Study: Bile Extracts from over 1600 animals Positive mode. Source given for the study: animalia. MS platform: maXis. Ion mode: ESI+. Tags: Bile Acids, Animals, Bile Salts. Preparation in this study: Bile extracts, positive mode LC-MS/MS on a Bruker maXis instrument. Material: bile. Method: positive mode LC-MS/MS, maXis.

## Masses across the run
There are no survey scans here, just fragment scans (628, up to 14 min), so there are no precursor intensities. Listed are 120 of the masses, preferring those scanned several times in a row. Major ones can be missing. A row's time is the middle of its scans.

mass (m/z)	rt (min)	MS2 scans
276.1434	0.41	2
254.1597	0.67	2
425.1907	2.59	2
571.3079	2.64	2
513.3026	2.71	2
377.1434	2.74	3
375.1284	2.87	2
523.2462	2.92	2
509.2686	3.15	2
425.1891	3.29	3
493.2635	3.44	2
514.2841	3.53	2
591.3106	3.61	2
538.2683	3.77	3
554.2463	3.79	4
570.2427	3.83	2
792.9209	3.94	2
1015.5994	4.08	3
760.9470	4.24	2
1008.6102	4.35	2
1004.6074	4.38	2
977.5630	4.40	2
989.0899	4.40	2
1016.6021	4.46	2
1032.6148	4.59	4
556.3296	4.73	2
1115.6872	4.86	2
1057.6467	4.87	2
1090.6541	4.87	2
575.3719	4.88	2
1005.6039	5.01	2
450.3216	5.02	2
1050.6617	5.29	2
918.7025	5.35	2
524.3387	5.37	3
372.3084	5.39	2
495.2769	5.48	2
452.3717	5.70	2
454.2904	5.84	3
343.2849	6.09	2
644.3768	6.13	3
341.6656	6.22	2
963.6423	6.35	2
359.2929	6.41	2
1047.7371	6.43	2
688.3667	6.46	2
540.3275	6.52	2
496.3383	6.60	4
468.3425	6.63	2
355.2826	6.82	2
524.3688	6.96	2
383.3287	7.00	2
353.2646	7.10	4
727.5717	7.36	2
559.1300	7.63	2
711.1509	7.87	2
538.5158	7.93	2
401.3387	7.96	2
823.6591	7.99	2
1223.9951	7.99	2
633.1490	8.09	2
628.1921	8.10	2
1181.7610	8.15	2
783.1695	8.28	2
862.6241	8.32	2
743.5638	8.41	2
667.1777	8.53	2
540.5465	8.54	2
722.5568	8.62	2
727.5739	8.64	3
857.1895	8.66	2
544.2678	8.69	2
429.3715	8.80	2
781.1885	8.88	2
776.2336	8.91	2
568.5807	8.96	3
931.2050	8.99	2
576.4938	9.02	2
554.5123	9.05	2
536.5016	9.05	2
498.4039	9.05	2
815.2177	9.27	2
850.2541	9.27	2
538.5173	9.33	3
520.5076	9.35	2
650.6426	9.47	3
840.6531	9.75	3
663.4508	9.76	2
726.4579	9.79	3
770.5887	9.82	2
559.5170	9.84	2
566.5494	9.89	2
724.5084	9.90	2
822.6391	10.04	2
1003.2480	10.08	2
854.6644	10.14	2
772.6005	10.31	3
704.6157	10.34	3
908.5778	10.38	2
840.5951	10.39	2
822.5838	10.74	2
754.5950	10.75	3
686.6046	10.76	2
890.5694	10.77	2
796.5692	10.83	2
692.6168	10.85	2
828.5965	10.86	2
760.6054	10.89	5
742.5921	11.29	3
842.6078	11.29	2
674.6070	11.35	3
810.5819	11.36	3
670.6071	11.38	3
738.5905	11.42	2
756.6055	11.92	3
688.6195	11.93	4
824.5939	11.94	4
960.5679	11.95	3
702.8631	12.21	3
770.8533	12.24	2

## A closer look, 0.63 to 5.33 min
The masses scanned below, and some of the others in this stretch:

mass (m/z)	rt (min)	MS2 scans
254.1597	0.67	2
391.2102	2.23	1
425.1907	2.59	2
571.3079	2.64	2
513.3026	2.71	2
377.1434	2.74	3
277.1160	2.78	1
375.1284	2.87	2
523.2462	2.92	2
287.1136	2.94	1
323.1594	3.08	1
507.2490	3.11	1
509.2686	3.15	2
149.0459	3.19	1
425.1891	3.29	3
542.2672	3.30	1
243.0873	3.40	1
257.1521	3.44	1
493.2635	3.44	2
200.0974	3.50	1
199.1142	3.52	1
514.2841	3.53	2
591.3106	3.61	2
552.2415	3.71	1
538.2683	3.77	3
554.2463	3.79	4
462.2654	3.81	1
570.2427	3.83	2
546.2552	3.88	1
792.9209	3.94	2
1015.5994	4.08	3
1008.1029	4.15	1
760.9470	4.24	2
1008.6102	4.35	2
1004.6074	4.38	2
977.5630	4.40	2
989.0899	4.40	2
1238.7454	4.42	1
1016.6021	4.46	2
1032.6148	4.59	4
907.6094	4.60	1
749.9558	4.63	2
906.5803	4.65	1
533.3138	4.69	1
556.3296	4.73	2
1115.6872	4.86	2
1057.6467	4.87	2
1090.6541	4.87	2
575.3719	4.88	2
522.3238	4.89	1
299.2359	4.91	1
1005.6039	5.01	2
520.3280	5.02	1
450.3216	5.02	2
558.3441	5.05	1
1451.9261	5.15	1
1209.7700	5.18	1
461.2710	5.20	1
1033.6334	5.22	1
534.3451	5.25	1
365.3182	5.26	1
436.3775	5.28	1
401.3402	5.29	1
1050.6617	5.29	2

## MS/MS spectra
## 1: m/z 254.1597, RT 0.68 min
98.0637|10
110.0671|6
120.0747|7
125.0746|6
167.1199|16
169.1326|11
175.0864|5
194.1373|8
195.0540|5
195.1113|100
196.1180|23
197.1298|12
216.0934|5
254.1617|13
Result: [M+H]+ of C11H19N5O2; a weak lead is Verpacamide A, NC(N)=NCCCC1NC(=O)C2CCCN2C1=O or something close to it. A better scan would help confirm this. (p = 0.57).
Peak assignments: 254.1617 C11H20N5O2+ precursor; 197.1298 C10H17N2O2+; 195.1113 C8H13N5O+•; 175.0864 C10H11N2O+

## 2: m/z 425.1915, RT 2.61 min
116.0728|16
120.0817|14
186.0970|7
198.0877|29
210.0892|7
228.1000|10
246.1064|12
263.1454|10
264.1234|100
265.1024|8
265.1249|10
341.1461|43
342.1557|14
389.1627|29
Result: C20H29N2O8+; most likely C20H28N2O8 as [M+H]+. No structure assigned. (p = 0.87). Likely class: Carboxylic acids and derivatives. A better scan would help confirm this.
Peak assignments: 342.1557 C16H24NO7+; 341.1461 C16H23NO7+•; 265.1024 C9H17N2O7+; 264.1234 C14H18NO4+; 263.1454 C19H19O+; 228.1000 C11H16O5+•; 198.0877 C10H14O4+•; 120.0817 C8H10N+
Possible structures for C20H28N2O8 [M+H]+ (probability): 16% O=C(CNC(Cc1ccccc1)C(=O)N1CCCC1C(=O)O)C(O)C(O)C(O)CO (in silico); 3% O=C(O)C1CCCN1C(=O)C(Cc1ccccc1)NCC1(O)OC(CO)C(O)C1O (in silico); 81% none of these

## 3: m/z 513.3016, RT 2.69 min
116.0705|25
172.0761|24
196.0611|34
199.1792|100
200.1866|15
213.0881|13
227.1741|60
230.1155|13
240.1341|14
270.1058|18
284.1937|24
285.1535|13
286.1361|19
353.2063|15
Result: C23H41N6O7+; most likely C23H40N6O7 as [M+H]+. No structure assigned. (p = 0.96). Likely class: Polypeptides.
Peak assignments: 286.1361 C7H20N5O7+; 284.1937 C9H26N5O5+; 270.1058 C6H16N5O7+; 240.1341 C11H18N3O3+; 200.1866 C9H22N5+; 172.0761 C11H10NO+; 116.0705 C5H10NO2+

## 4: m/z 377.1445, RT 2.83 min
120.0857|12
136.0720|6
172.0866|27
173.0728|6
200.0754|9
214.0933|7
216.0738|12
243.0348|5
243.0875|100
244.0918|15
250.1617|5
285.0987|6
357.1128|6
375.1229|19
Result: [M+H]+ of C17H20N4O6, probably Riboflavin, Cc1cc2nc3c(=O)[nH]c(=O)nc-3n(CC(O)C(O)C(O)CO)c2cc1C. (p = 0.78). Likely class: Pteridines and derivatives.
Peak assignments: 285.0987 C14H13N4O3+ from *C(O)Cn1c2nc(=O)[nH]c(=O)c-2nc2cc(C)c(C)cc21; 243.0348 C7H7N4O6+; 216.0738 C8H12N2O5+•; 172.0866 C10H10N3+; 136.0720 C3H10N3O3+
Possible structures for C17H20N4O6 [M+H]+ (probability): 78% Riboflavin, Cc1cc2nc3c(=O)[nH]c(=O)nc-3n(CC(O)C(O)C(O)CO)c2cc1C; 5% Cc1cc2nc3[nH]c(=O)n(CC(O)C(O)C(O)CO)c(=O)c3nc2cc1C; 4% Cc1cc2nc(-c3nnco3)c(=O)n(CC(O)C(O)C(O)CO)c2cc1C; 13% none of these

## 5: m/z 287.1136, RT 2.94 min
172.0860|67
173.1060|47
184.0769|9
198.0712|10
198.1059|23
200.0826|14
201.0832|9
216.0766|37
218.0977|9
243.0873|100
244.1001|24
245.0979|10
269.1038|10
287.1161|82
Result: Tentatively 10-(2-hydroxyethyl)-7,8-dimethylbenzo[g]pteridine-2,4-dione, Cc1cc2nc3c(=O)[nH]c(=O)nc-3n(CCO)c2cc1C (C14H14N4O3, [M+H]+). (p = 0.67). Likely class: Pteridines and derivatives.
Peak assignments: 287.1161 C14H15N4O3+ precursor; 269.1038 C14H13N4O2+; 243.0873 C12H11N4O2+; 216.0766 C11H10N3O2+; 200.0826 C11H10N3O+; 184.0769 C12H10NO+; 172.0860 C10H10N3+
Possible structures for C14H14N4O3 [M+H]+ (probability): 67% 10-(2-hydroxyethyl)-7,8-dimethylbenzo[g]pteridine-2,4-dione, Cc1cc2nc3c(=O)[nH]c(=O)nc-3n(CCO)c2cc1C; 33% none of these

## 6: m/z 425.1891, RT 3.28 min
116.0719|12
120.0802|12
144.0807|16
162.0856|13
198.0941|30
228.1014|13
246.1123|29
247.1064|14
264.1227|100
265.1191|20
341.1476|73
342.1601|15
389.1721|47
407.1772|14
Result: Tentative composition C20H29N2O8+. (p = 0.68).
Peak assignments: 389.1721 C20H25N2O6+; 342.1601 C19H22N2O4+•; 265.1191 C13H17N2O4+; 264.1227 C14H18NO4+; 247.1064 C13H15N2O3+; 246.1123 C14H16NO3+; 228.1014 C14H14NO2+; 144.0807 C10H10N+; 120.0802 C8H10N+; 116.0719 C5H10NO2+
Possible structures for C20H28N2O8 [M+H]+ (probability): 17% O=C(CNC(Cc1ccccc1)C(=O)N1CCCC1C(=O)O)C(O)C(O)C(O)CO (in silico); 83% none of these

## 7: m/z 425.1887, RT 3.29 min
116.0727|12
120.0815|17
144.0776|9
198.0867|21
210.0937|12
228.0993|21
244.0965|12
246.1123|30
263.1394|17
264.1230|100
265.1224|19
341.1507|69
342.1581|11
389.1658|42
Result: C20H29N2O8+; most likely C20H28N2O8 as [M+H]+. No structure assigned. (p = 0.95). Likely class: Carboxylic acids and derivatives.
Peak assignments: 342.1581 C19H22N2O4+•; 341.1507 C19H21N2O4+; 265.1224 C18H17O2+; 264.1230 C14H18NO4+; 263.1394 C14H19N2O3+; 246.1123 C14H16NO3+; 244.0965 C14H14NO3+; 228.0993 C11H16O5+•; 120.0815 C8H10N+
Possible structures for C20H28N2O8 [M+H]+ (probability): 19% O=C(CNC(Cc1ccccc1)C(=O)N1CCCC1C(=O)O)C(O)C(O)C(O)CO (in silico); 4% O=C(O)C1CCCN1C(=O)C(Cc1ccccc1)NCC1(O)OC(CO)C(O)C1O (in silico); 77% none of these

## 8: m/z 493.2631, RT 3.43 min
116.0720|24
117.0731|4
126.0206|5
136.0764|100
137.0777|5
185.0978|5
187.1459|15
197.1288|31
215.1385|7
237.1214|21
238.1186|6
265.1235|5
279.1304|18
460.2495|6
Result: C24H37N4O7+; most likely C24H36N4O7 as [M+H]+. No structure assigned. (p = 0.92).
Peak assignments: 279.1304 C9H19N4O6+; 265.1235 C18H17O2+; 238.1186 C11H16N3O3+; 215.1385 C10H19N2O3+; 197.1288 C10H17N2O2+; 185.0978 C13H13O+; 136.0764 C8H10NO+; 116.0720 C5H10NO2+

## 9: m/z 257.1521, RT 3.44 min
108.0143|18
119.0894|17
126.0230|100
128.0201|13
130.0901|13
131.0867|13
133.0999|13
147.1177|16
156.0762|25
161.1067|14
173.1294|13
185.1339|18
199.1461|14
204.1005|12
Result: By mass alone: 147.1177 C11H15+, 131.0867 C10H11+. No formula scored well. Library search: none.

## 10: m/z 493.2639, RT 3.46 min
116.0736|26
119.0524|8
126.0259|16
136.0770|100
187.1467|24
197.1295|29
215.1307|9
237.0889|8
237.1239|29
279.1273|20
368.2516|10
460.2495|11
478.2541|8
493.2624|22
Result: C24H37N4O7+; most likely C24H36N4O7 as [M+H]+. No structure assigned. A better scan would help confirm this. (p = 0.92).
Peak assignments: 493.2624 C24H37N4O7+ precursor; 237.1239 C12H17N2O3+; 237.0889 C11H13N2O4+; 197.1295 C10H17N2O2+; 136.0770 C8H10NO+

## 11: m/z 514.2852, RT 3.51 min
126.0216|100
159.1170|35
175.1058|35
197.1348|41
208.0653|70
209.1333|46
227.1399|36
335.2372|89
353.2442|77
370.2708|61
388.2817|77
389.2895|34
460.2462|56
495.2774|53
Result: [M+H]+ of C26H43NO7S; a weak lead is CC(CCC(=O)NCCS(=O)(=O)O)C1CCC2C3C(O)CC4CC(=O)CCC4(C)C3CC(O)C12C or something close to it. (p = 0.56). Likely class: Steroids and steroid derivatives.
Peak assignments: 460.2462 C23H40O7S+•; 335.2372 C24H31O+; 209.1333 C16H17+; 208.0653 C7H14NO4S+; 197.1348 C12H21S+; 159.1170 C12H15+; 126.0216 C2H8NO3S+

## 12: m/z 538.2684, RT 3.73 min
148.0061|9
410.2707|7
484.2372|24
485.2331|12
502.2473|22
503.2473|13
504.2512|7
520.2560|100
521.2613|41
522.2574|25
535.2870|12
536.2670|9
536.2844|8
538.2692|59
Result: Losses from the precursor: 2 H2O to 502.2473, 3 H2O to 484.2372. No formula scored well. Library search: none.

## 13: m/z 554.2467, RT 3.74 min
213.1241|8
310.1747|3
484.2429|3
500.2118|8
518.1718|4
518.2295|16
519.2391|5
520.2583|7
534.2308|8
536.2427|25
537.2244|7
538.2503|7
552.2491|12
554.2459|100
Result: Losses from the precursor: NH3 to 537.2244, 2 H2O to 518.2295. No formula scored well. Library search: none.

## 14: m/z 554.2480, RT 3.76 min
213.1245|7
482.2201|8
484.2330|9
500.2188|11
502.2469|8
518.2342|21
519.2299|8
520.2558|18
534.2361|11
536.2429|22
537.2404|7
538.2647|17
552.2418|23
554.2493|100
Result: Losses from the precursor: H2O to 536.2429, 3 H2O to 500.2188. No formula scored well. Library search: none.

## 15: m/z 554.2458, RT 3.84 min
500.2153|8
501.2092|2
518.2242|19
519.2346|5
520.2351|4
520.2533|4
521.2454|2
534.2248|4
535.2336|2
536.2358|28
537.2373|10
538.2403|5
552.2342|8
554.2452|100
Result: Losses from the precursor: H2O to 536.2358, 3 H2O to 500.2153. No formula scored well. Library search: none.

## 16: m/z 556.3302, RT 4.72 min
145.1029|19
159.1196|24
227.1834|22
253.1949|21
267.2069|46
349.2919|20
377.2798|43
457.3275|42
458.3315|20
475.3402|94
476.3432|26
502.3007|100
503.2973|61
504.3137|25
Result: [M+H-H2O]+ of C29H51NO8S; a weak lead is CC(CCC(O)C(C)C(=O)NCCS(=O)(=O)O)C1CCC2C3C(O)CC4CC(O)CCC4(C)C3CC(O)C12C or something close to it. (p = 0.64). Likely class: Steroids and steroid derivatives. A better scan would help confirm this.
Peak assignments: 502.3007 C29H44NO4S+; 475.3402 C29H47O5+; 253.1949 C19H25+; 227.1834 C14H27S+; 159.1196 C9H19S+

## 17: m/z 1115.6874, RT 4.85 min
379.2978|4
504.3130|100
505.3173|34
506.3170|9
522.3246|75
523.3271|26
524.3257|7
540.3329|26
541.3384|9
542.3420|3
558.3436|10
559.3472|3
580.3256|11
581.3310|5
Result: Ion formula C58H103N2O14S2+; adduct and structure open. Much of the strong signal is not assigned to this ion.

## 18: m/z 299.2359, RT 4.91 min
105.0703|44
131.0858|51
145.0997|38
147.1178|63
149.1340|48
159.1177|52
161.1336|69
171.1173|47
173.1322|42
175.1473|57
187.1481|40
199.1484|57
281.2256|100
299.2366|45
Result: Ion formula C21H31O+; adduct and structure open. (p = 1.00).
Peak assignments: 299.2366 C21H31O+ precursor; 281.2256 C21H29+; 199.1484 C15H19+; 187.1481 C14H19+; 175.1473 C13H19+; 173.1322 C13H17+; 171.1173 C13H15+; 161.1336 C12H17+; 159.1177 C12H15+; 147.1178 C11H15+; 131.0858 C10H11+; 105.0703 C8H9+

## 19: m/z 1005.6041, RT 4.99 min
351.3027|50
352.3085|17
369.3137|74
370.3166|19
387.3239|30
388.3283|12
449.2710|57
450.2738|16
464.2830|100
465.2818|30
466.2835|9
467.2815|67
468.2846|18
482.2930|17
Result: Tentative composition C52H93O14S2+. This ion alone may not settle the call. (p = 0.62).
Peak assignments: 387.3239 C26H43O2+; 369.3137 C26H41O+; 351.3027 C26H39+

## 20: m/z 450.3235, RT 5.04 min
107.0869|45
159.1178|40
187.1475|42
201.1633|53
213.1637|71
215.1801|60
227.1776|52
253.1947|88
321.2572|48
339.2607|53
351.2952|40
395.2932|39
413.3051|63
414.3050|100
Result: Tentative composition C26H44NO5+. (p = 0.86).
Peak assignments: 351.2952 C25H37N+•; 321.2572 C24H33+; 215.1801 C16H23+; 213.1637 C16H21+; 201.1633 C15H21+; 187.1475 C14H19+; 159.1178 C12H15+; 107.0869 C8H11+

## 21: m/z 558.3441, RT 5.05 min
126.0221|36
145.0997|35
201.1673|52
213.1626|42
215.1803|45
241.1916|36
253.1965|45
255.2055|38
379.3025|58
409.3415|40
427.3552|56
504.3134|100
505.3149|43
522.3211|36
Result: [M+H]+ of C29H51NO7S; a weak lead is CC(CCCC(C)C1CCC2C3C(O)CC4CC(O)CCC4(C)C3CC(O)C12C)C(=O)NCCS(=O)(=O)O or something close to it. (p = 0.50). Likely class: Steroids and steroid derivatives.
Peak assignments: 504.3134 C29H46NO4S+; 253.1965 C19H25+; 215.1803 C16H23+; 213.1626 C16H21+; 201.1673 C12H25S+; 126.0221 C2H8NO3S+
Possible structures for C29H51NO7S [M+H]+ (probability): 6% CC(CCCC(C)C1CCC2C3C(O)CC4CC(O)CCC4(C)C3CC(O)C12C)C(=O)NCCS(=O)(=O)O; 5% CC(CCCC(C)C1CCC2C3C(O)CC4CC(O)CC(O)C4(C)C3CCC12C)C(=O)NCCS(=O)(=O)O; 89% none of these

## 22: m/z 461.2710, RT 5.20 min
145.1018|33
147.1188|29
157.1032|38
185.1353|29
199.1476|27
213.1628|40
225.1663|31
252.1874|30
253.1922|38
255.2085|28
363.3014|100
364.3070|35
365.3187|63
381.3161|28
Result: Losses from the precursor: SO3 to 381.3161. By mass alone: 145.1018 C11H13+. No formula scored well. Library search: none.

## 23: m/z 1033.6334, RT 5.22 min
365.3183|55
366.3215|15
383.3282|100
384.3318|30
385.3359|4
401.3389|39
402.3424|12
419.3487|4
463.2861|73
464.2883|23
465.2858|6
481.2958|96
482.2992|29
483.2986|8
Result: Tentative composition C54H97O14S2+.

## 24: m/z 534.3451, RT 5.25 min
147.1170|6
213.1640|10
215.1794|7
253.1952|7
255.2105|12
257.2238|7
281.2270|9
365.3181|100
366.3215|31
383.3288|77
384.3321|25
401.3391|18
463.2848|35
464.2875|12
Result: Tentative composition C27H52NO7S+.

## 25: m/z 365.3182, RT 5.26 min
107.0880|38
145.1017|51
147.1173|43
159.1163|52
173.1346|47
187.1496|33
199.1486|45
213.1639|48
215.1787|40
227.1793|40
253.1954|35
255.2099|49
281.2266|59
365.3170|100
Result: Candidate ion formulas, none certain: C27H41+ 0.62. If C27H41+: assigned product ions: 281.2266 C21H29+, 255.2099 C19H27+, 253.1954 C19H25+, 227.1793 C17H23+, 215.1787 C16H23+, 213.1639 C16H21+, 199.1486 C15H19+, 187.1496 C14H19+, 159.1163 C12H15+, 147.1173 C11H15+, 145.1017 C11H13+. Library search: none.

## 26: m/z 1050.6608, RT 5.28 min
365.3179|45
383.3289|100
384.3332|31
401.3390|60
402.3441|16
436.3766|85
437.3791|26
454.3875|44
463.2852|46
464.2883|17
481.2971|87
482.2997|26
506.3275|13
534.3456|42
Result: C54H100NO14S2+; most likely C27H48O7S as [2M+NH4]+. No structure assigned. (p = 0.87). Likely class: Steroids and steroid derivatives. This ion alone may not settle the call.
Peak assignments: 454.3875 C27H52NO4+; 436.3766 C27H50NO3+; 383.3289 C27H43O+

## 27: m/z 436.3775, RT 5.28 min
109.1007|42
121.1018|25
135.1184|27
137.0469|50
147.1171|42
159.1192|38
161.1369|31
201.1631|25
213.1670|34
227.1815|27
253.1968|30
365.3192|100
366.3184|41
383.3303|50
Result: Ion formula C27H50NO3+; adduct and structure open. Much of the strong signal is not assigned to this ion.

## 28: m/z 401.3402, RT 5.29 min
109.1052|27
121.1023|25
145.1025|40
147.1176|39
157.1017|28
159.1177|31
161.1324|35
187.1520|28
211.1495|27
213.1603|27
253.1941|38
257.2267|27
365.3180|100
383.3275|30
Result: C27H45O2+; most likely C27H44O2 as [M+H]+. No structure assigned.

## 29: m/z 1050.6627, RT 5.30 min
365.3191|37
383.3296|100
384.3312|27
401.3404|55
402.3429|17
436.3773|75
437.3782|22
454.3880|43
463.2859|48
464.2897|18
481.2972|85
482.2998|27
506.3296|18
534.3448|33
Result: C54H100NO14S2+; most likely C27H48O7S as [2M+NH4]+. No structure assigned. This ion alone may not settle the call. (p = 0.90).
Peak assignments: 454.3880 C27H52NO4+; 436.3773 C27H50NO3+; 401.3404 C27H45O2+; 383.3296 C27H43O+; 365.3191 C27H41+

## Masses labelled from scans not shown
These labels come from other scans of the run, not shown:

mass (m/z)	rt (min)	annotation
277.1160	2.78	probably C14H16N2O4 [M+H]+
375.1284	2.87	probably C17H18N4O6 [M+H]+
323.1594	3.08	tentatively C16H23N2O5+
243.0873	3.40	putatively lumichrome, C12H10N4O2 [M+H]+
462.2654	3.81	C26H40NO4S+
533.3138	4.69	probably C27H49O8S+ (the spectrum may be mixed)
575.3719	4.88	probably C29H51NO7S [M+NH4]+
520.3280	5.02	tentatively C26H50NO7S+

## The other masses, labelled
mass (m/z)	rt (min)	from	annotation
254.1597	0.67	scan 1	tentatively Verpacamide A or an isomer, C11H19N5O2 [M+H]+
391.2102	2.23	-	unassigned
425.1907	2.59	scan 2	probably C20H28N2O8 [M+H]+
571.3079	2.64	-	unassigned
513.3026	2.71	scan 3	probably C23H40N6O7 [M+H]+
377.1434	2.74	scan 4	likely Riboflavin, C17H20N4O6 [M+H]+
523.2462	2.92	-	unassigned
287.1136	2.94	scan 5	tentatively 10-(2-hydroxyethyl)-7,8-dimethylbenzo[g]pteridine-2,4-dione, C14H14N4O3 [M+H]+
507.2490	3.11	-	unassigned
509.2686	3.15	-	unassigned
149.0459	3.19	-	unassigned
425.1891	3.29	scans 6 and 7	probably C20H28N2O8 [M+H]+
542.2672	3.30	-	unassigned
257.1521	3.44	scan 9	unassigned
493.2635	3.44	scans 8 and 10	probably C24H36N4O7 [M+H]+
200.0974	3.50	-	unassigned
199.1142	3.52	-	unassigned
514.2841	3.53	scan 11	tentatively CC(CCC(=O)NCCS(=O)(=O)O)C1CCC2C3C(O)CC4CC(=O)CCC4(C)C3CC(O)C12C or an isomer, C26H43NO7S [M+H]+
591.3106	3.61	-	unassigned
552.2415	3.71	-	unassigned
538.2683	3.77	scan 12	unassigned
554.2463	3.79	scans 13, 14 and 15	unassigned
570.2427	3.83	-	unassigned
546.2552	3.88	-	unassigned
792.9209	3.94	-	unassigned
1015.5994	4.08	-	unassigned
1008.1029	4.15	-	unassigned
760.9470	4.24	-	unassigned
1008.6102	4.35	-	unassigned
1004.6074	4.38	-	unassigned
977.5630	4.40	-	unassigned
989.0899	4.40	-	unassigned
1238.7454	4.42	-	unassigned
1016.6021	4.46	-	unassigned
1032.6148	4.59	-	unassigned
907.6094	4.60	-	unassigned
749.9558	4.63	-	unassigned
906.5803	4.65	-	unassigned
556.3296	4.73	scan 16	tentatively CC(CCC(O)C(C)C(=O)NCCS(=O)(=O)O)C1CCC2C3C(O)CC4CC(O)CCC4(C)C3CC(O)C12C or an isomer, C29H51NO8S [M+H-H2O]+
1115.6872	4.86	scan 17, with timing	probably [2M+H]+ of the molecule that gives 575.3719 (C29H51NO7S)
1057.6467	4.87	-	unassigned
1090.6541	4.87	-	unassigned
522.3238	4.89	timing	probably [M+H-2H2O]+ of the molecule that gives 575.3719 (C29H51NO7S)
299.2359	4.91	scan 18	C21H31O+
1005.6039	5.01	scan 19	tentatively C52H93O14S2+
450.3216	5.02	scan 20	tentatively C26H44NO5+
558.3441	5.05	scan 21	tentatively CC(CCCC(C)C1CCC2C3C(O)CC4CC(O)CCC4(C)C3CC(O)C12C)C(=O)NCCS(=O)(=O)O or an isomer, C29H51NO7S [M+H]+
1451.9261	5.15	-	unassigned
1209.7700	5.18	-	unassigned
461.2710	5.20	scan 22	unassigned
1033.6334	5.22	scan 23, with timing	probably [2M+H]+ of the molecule that gives 1050.6617 (C27H48O7S)
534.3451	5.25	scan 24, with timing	probably [M+NH4]+ of the molecule that gives 1050.6617 (C27H48O7S)
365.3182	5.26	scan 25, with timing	probably [M+H-2H2O]+ of the molecule that gives 401.3402 (C27H44O2)
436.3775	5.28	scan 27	probably C27H50NO3+ (the spectrum may be mixed)
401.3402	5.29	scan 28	probably C27H44O2 [M+H]+
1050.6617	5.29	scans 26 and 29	probably C27H48O7S [2M+NH4]+

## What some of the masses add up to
- At 4.88 min, 3 masses probably come from one molecule, C29H51NO7S: 575.3719 [M+NH4]+, 522.3238 [M+H-2H2O]+ and 1115.6872 [2M+H]+.
- At 5.29 min, 2 masses probably come from one molecule, C27H44O2: 401.3402 [M+H]+ and 365.3182 [M+H-2H2O]+.
- At 5.29 min, 3 masses probably come from one molecule, C27H48O7S: 1050.6617 [2M+NH4]+, 534.3451 [M+NH4]+ and 1033.6334 [2M+H]+.